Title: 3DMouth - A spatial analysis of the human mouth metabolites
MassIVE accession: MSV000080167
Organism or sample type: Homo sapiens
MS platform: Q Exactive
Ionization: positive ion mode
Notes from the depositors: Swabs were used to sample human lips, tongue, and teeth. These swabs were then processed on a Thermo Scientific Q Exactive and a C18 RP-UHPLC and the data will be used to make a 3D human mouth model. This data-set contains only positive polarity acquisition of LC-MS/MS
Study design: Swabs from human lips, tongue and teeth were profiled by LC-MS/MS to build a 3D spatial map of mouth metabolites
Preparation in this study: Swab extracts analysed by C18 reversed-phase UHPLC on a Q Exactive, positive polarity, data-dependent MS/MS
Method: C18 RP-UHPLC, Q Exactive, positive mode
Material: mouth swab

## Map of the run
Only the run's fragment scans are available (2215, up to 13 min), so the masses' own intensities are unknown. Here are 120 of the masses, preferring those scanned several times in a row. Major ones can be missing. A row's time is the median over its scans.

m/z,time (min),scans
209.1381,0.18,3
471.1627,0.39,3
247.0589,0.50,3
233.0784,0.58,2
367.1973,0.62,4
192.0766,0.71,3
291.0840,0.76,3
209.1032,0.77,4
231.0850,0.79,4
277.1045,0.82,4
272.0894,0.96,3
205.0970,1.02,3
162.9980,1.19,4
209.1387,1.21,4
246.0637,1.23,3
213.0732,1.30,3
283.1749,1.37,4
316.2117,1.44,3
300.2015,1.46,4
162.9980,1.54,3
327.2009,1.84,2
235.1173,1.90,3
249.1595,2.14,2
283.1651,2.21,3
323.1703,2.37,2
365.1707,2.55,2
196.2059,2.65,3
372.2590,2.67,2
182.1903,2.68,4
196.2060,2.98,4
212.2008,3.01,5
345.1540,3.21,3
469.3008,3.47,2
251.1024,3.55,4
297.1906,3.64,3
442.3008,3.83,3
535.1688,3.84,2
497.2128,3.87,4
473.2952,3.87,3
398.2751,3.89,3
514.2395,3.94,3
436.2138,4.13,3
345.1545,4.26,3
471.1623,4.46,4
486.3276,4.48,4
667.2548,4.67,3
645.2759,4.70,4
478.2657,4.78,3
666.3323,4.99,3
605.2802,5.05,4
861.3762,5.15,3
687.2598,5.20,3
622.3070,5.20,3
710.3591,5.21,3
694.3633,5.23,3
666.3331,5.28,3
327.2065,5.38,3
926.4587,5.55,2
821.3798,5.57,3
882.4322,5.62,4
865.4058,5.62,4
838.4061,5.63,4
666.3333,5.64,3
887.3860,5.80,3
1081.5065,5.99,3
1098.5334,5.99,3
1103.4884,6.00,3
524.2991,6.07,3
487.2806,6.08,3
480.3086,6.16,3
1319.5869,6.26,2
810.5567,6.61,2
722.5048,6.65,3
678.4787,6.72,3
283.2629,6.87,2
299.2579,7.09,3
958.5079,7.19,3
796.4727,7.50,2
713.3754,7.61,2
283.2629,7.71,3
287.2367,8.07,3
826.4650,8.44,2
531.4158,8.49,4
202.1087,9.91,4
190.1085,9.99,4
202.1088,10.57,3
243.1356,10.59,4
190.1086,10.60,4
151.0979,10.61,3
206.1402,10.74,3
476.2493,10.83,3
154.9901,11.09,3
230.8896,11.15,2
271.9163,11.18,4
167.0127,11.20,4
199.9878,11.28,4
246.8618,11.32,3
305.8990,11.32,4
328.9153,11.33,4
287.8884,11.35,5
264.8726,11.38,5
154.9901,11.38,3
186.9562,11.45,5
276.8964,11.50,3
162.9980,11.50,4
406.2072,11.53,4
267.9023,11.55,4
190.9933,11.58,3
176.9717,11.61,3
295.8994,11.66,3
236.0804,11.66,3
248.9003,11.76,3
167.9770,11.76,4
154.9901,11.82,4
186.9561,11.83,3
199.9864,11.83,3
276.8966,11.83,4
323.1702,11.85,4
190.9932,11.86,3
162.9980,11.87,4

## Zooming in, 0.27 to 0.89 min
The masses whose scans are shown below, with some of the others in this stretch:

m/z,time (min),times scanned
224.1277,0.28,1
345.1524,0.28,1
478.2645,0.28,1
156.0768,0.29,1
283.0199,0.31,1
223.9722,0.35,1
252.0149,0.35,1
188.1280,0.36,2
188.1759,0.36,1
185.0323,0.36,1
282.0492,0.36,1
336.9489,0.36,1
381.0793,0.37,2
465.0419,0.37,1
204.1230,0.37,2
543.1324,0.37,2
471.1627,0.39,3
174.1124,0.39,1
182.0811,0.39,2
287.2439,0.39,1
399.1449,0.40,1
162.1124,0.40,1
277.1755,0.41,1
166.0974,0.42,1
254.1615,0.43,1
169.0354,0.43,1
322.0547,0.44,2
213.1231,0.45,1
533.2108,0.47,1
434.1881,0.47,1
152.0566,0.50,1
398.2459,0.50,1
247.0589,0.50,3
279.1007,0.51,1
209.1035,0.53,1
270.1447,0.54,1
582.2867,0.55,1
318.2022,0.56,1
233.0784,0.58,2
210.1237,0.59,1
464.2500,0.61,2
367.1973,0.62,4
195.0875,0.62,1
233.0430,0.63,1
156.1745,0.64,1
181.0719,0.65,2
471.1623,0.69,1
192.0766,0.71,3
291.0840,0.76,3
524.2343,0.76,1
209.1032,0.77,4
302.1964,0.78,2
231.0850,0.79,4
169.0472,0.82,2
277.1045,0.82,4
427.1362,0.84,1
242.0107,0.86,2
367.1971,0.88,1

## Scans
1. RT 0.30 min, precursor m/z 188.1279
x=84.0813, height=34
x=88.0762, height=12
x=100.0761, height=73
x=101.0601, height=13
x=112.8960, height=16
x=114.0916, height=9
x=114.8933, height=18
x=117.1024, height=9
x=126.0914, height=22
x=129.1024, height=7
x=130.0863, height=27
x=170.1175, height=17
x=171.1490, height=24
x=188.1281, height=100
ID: Ion formula probably C9H18NO3+. (p = 0.76)

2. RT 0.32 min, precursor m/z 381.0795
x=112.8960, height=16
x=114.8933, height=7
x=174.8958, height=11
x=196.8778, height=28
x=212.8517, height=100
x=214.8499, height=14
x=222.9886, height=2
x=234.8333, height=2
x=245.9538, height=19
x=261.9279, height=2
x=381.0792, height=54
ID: Likely inorganic or metal-containing ion. (p = 0.80)

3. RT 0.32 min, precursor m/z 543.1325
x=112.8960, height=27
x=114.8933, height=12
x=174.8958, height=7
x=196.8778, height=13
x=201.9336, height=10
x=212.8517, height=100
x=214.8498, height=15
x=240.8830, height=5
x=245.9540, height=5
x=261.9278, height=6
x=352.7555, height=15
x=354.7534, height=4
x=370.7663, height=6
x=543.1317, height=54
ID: Unknown.

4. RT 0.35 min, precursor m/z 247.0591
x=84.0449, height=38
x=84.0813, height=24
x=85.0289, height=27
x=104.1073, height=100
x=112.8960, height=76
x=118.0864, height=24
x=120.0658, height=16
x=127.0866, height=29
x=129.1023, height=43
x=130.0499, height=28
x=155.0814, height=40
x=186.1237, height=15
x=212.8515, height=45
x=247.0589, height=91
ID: Small ions: 130.0499 C5H8NO3+, 118.0864 C5H12NO2+, 85.0289 C4H5O2+, 84.0813 C5H10N+, 84.0449 C4H6NO+. Commonly read as 84.0813 (lysine or pipecolate immonium), 84.0449 (glutamate or glutamine fragment), though other structures fit.

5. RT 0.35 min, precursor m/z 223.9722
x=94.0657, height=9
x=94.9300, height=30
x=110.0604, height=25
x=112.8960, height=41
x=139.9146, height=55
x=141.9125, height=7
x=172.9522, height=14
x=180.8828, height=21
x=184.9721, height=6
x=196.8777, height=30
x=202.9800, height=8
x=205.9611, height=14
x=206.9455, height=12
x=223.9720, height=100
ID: Likely inorganic or metal-containing ion. (p = 0.65)

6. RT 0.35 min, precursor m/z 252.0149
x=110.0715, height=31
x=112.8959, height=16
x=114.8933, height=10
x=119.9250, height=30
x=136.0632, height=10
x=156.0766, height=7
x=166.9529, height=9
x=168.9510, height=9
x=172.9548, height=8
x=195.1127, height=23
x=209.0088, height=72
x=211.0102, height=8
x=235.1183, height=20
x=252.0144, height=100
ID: Neutral losses: HNCO to 209.0088.

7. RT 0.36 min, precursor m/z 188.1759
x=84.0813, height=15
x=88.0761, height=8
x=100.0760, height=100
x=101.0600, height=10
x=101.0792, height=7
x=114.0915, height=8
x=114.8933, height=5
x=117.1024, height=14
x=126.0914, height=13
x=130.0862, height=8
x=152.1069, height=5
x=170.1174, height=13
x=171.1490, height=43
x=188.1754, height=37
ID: Neutral losses: NH3 to 171.1490. Tentatively N1-Acetylspermidine, CC(=O)NCCCNCCCCN or a related isomer (C9H21N3O, [M+H]+). (p = 0.51). Likely class: Carboximidic acids and derivatives.
Possible structures for C9H21N3O [M+H]+ (probability): 0.18 N1-Acetylspermidine, CC(=O)NCCCNCCCCN; 0.82 something else

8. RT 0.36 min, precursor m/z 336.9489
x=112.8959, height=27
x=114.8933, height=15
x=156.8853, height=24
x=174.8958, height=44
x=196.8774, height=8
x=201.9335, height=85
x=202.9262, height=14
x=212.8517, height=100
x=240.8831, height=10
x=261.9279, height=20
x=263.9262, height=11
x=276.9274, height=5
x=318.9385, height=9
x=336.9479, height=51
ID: Likely inorganic or metal-containing ion. (p = 0.80)

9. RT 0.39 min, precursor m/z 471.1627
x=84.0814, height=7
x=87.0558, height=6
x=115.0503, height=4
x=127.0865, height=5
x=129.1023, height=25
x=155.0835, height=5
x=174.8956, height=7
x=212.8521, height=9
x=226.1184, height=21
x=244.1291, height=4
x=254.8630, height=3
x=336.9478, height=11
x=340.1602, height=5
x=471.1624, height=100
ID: Small ions: 115.0503 C4H7N2O2+, 87.0558 C3H7N2O+, 84.0814 C5H10N+. Commonly read as 84.0814 (lysine or pipecolate immonium), though other structures fit.

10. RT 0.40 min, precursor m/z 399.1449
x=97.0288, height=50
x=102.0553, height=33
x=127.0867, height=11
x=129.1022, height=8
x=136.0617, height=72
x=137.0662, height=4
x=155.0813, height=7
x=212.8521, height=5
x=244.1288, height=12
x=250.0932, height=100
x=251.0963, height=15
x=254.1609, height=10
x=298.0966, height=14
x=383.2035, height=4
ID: S-adenosyl-L-methionine, C[S+](CCC(N)C(=O)O)CC1OC(n2cnc3c(N)ncnc32)C(O)C1O or a close isomer (C15H23N6O5S, [M]+). (p = 0.97) Likely class: 5'-deoxyribonucleosides.

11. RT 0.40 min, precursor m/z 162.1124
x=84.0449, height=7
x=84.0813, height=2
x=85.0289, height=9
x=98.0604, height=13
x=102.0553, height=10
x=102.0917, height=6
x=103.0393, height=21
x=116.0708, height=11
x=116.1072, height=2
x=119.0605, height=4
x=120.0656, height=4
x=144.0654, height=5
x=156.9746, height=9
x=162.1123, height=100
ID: Composition C7H16NO3+; not identified further. (p = 1.00)

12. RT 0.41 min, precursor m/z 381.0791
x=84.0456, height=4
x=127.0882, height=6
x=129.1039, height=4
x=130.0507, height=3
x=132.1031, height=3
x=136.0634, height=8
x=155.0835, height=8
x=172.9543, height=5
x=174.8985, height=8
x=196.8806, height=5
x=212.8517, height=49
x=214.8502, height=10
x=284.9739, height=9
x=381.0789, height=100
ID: Likely inorganic or metal-containing ion. (p = 0.80)

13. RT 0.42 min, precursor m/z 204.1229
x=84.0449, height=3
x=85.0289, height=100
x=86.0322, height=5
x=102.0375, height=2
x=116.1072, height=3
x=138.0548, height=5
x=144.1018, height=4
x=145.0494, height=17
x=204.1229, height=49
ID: Composition C9H18NO4+; not identified further. (p = 1.00)

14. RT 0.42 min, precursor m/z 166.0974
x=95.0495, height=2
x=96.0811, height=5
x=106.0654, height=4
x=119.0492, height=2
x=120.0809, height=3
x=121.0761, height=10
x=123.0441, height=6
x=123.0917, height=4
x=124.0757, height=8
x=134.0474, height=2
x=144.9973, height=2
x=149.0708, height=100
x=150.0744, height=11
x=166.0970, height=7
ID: C8H12N3O+; most likely C8H11N3O as [M+H]+. No structure assigned. (p = 0.82).
Possible structures for C8H11N3O [M+H]+ (probability): 0.25 (3-amino-4-methylphenyl)urea, Cc1ccc(NC(N)=O)cc1N; 0.11 (5-amino-2-methylphenyl)urea, Cc1ccc(N)cc1NC(N)=O; 0.03 (3-amino-2-methylphenyl)urea, Cc1c(N)cccc1NC(N)=O; 0.61 something else

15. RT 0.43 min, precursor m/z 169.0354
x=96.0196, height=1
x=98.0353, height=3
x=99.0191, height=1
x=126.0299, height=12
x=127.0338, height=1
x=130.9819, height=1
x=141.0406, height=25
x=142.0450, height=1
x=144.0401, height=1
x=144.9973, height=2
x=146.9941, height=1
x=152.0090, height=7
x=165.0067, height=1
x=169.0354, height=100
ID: Uric acid, C5H4N4O3, [M+H]+, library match (level 2). SMILES O=c1[nH]c(=O)c2[nH]c(=O)[nH]c2[nH]1. Belongs to Imidazopyrimidines.

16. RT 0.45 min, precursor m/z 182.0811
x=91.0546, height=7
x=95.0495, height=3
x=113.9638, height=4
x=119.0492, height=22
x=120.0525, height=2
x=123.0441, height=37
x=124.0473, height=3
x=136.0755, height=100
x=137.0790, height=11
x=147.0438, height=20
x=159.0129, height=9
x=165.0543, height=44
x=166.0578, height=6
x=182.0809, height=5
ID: C9H11NO3, seen as [M+H]+. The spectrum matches Tyrosine, NC(Cc1ccc(O)cc1)C(=O)O (MSI level 2). Isomers are not excluded. (Carboxylic acids and derivatives)

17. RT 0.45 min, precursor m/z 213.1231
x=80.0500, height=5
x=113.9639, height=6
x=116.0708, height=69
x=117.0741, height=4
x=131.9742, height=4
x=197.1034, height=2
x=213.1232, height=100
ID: Composition C10H17N2O3+; not identified further. (p = 0.98) Likely class: Carboxylic acids and derivatives. May be an in-source fragment.

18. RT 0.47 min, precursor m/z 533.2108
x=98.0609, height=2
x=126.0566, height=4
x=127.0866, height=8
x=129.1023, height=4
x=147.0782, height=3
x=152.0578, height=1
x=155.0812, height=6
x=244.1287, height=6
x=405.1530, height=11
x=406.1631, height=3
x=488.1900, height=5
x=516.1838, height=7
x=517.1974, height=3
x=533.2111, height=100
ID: Neutral losses: NH3 to 516.1838, CH3NO to 488.1900. Small ions: 98.0609 C5H8NO+. Ranked ion formulas (unconfirmed): C24H34N2NaO10+, score 0.47.

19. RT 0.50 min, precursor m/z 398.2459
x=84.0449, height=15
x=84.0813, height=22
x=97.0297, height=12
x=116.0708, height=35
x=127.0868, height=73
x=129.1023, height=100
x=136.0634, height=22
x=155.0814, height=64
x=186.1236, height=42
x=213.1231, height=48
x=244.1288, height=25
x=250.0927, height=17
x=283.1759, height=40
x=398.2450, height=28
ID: Small ions: 116.0708 C5H10NO2+, 84.0813 C5H10N+, 84.0449 C4H6NO+. Commonly read as 84.0813 (lysine or pipecolate immonium), though other structures fit.

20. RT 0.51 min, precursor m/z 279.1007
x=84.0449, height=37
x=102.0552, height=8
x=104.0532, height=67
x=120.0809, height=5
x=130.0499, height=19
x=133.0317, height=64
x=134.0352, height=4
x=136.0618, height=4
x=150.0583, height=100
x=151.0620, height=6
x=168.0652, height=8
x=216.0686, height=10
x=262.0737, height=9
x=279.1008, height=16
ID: Level 2: gamma-Glutamylmethionine | C10H18N2O5S | [M+H]+ | O=C(O)C(N)CCC(O)=NC(CCSC)C(=O)O. Compound class: Carboxylic acids and derivatives.

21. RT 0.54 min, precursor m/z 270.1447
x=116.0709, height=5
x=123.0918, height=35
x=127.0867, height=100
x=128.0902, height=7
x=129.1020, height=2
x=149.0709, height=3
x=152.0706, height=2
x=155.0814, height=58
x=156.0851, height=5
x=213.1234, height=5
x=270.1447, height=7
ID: Composition C12H20N3O4+; not identified further. (p = 1.00) Likely class: Polypeptides. May be an in-source fragment.

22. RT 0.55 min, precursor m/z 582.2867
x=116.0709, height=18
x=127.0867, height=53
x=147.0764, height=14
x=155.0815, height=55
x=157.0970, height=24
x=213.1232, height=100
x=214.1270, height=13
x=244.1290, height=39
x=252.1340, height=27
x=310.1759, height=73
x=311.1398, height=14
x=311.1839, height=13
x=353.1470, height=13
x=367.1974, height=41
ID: C25H40N7O9+; most likely C25H39N7O9 as [M+H]+. No structure assigned. (p = 0.90).
Possible structures for C25H39N7O9 [M+H]+ (probability): 0.22 NC(=O)CCC(NC(=O)C(N)CO)C(=O)NCC(=O)N1CCCC1C(=O)N1CCCC1C(=O)N1CCCC1C(=O)O (in silico); 0.78 something else

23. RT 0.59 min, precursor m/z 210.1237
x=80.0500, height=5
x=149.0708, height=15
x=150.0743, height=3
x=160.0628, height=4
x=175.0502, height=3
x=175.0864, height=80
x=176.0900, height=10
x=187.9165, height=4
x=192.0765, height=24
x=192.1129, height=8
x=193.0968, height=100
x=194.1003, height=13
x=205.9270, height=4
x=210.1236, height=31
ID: C10H16N3O2+; most likely C10H15N3O2 as [M+H]+. No structure assigned. (p = 0.98) Likely class: Benzene and substituted derivatives.

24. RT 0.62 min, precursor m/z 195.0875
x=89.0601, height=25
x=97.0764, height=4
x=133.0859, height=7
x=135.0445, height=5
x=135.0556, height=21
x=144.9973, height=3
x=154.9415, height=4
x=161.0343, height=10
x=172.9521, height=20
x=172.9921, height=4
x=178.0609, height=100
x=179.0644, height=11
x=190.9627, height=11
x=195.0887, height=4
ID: Composition C8H11N4O2+; not identified further. (p = 1.00).
Possible structures for C8H10N4O2 [M+H]+ (probability): 0.38 [3-(carbamoylamino)phenyl]urea, NC(=O)Nc1cccc(NC(N)=O)c1; 0.04 3-(2-carbamoylhydrazinyl)benzamide, NC(=O)NNc1cccc(C(N)=O)c1; 0.58 something else

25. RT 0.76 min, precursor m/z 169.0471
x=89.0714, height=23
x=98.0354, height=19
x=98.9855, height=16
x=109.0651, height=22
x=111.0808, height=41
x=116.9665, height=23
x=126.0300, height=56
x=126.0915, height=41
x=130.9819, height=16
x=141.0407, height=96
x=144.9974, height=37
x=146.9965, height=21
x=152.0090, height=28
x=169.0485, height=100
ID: Ion formula probably C6H10NaO4+. A better scan would help confirm this.

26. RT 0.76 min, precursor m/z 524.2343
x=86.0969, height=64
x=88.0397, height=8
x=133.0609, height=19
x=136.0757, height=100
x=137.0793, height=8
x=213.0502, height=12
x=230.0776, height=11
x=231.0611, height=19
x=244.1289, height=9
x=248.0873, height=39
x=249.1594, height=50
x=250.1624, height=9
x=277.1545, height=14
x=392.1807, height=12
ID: C23H34N5O9+; most likely C23H33N5O9 as [M+H]+. No structure assigned. (p = 0.98) Likely class: Polypeptides.

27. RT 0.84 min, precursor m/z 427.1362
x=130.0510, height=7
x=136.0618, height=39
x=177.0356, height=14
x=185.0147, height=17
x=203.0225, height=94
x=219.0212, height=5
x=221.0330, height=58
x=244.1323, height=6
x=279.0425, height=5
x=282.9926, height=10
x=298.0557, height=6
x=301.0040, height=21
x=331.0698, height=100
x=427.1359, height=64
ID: Ion formula probably C18H28KO9+. Another ion of the same compound would help confirm this. Some main peaks are unassigned, so the spectrum may be mixed.

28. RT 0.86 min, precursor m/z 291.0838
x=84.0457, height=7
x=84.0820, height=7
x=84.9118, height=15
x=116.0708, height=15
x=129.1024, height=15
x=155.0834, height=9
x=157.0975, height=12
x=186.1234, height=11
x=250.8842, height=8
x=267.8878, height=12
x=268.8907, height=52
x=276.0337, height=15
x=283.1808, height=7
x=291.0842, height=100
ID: Small ions: 116.0708 C5H10NO2+.

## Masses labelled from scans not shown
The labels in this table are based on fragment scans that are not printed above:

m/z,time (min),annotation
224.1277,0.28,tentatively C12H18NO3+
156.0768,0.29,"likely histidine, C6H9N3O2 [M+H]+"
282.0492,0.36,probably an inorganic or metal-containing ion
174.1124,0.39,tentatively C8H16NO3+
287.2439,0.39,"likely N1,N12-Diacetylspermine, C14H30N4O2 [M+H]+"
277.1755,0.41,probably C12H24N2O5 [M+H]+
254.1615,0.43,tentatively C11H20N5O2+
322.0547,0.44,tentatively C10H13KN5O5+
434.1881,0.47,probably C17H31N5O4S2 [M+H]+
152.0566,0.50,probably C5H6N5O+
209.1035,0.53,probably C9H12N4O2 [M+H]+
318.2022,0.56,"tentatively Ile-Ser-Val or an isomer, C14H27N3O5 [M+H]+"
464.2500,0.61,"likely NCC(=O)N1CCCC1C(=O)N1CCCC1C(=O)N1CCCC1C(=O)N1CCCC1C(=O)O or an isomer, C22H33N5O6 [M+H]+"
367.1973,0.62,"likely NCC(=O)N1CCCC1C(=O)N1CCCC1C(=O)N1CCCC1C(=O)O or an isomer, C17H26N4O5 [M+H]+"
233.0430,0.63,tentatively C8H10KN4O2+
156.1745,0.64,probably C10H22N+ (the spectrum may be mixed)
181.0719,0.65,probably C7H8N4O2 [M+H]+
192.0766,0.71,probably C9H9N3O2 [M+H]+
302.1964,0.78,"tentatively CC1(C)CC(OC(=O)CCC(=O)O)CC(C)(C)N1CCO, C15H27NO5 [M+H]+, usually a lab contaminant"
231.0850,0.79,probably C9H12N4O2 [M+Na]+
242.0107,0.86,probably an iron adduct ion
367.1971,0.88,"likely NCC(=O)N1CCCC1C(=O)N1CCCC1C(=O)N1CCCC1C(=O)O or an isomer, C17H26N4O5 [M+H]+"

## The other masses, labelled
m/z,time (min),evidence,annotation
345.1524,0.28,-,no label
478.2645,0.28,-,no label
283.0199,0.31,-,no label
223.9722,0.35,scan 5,probably an inorganic or metal-containing ion
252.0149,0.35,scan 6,no label
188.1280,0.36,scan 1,tentatively C9H18NO3+
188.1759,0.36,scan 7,"tentatively N1-Acetylspermidine or an isomer, C9H21N3O [M+H]+"
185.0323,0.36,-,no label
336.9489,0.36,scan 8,probably an inorganic or metal-containing ion
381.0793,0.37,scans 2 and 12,probably an inorganic or metal-containing ion
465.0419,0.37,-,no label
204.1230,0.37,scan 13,C9H18NO4+
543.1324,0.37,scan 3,no label
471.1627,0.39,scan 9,no label
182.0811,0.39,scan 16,"putatively Tyrosine, C9H11NO3 [M+H]+"
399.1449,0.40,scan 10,"S-adenosyl-L-methionine or an isomer, C15H23N6O5S [M]+"
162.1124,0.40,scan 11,C7H16NO3+
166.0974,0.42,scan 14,probably C8H11N3O [M+H]+
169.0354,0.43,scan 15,"putatively Uric acid, C5H4N4O3 [M+H]+"
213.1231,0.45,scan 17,C10H17N2O3+
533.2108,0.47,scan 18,no label
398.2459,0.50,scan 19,no label
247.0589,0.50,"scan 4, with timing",probably [M+K]+ of the molecule that gives 209.1035 (C9H12N4O2)
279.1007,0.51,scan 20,"putatively gamma-Glutamylmethionine, C10H18N2O5S [M+H]+"
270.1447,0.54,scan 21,C12H20N3O4+
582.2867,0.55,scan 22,probably C25H39N7O9 [M+H]+
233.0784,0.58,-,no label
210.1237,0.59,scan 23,probably C10H15N3O2 [M+H]+
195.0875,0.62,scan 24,C8H11N4O2+
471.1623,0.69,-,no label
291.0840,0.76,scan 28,no label
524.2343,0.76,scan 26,probably C23H33N5O9 [M+H]+
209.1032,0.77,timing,probably [M+NH4]+ of the molecule that gives 192.0766 (C9H9N3O2)
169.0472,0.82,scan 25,tentatively C6H10NaO4+
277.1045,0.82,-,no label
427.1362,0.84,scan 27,tentatively C18H28KO9+ (the spectrum may be mixed)

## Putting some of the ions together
- At 0.53 min, 2 masses probably come from one molecule, C9H12N4O2: 209.1035 [M+H]+ and 247.0589 [M+K]+.
- At 0.71 min, 2 masses probably come from one molecule, C9H9N3O2: 192.0766 [M+H]+ and 209.1032 [M+NH4]+.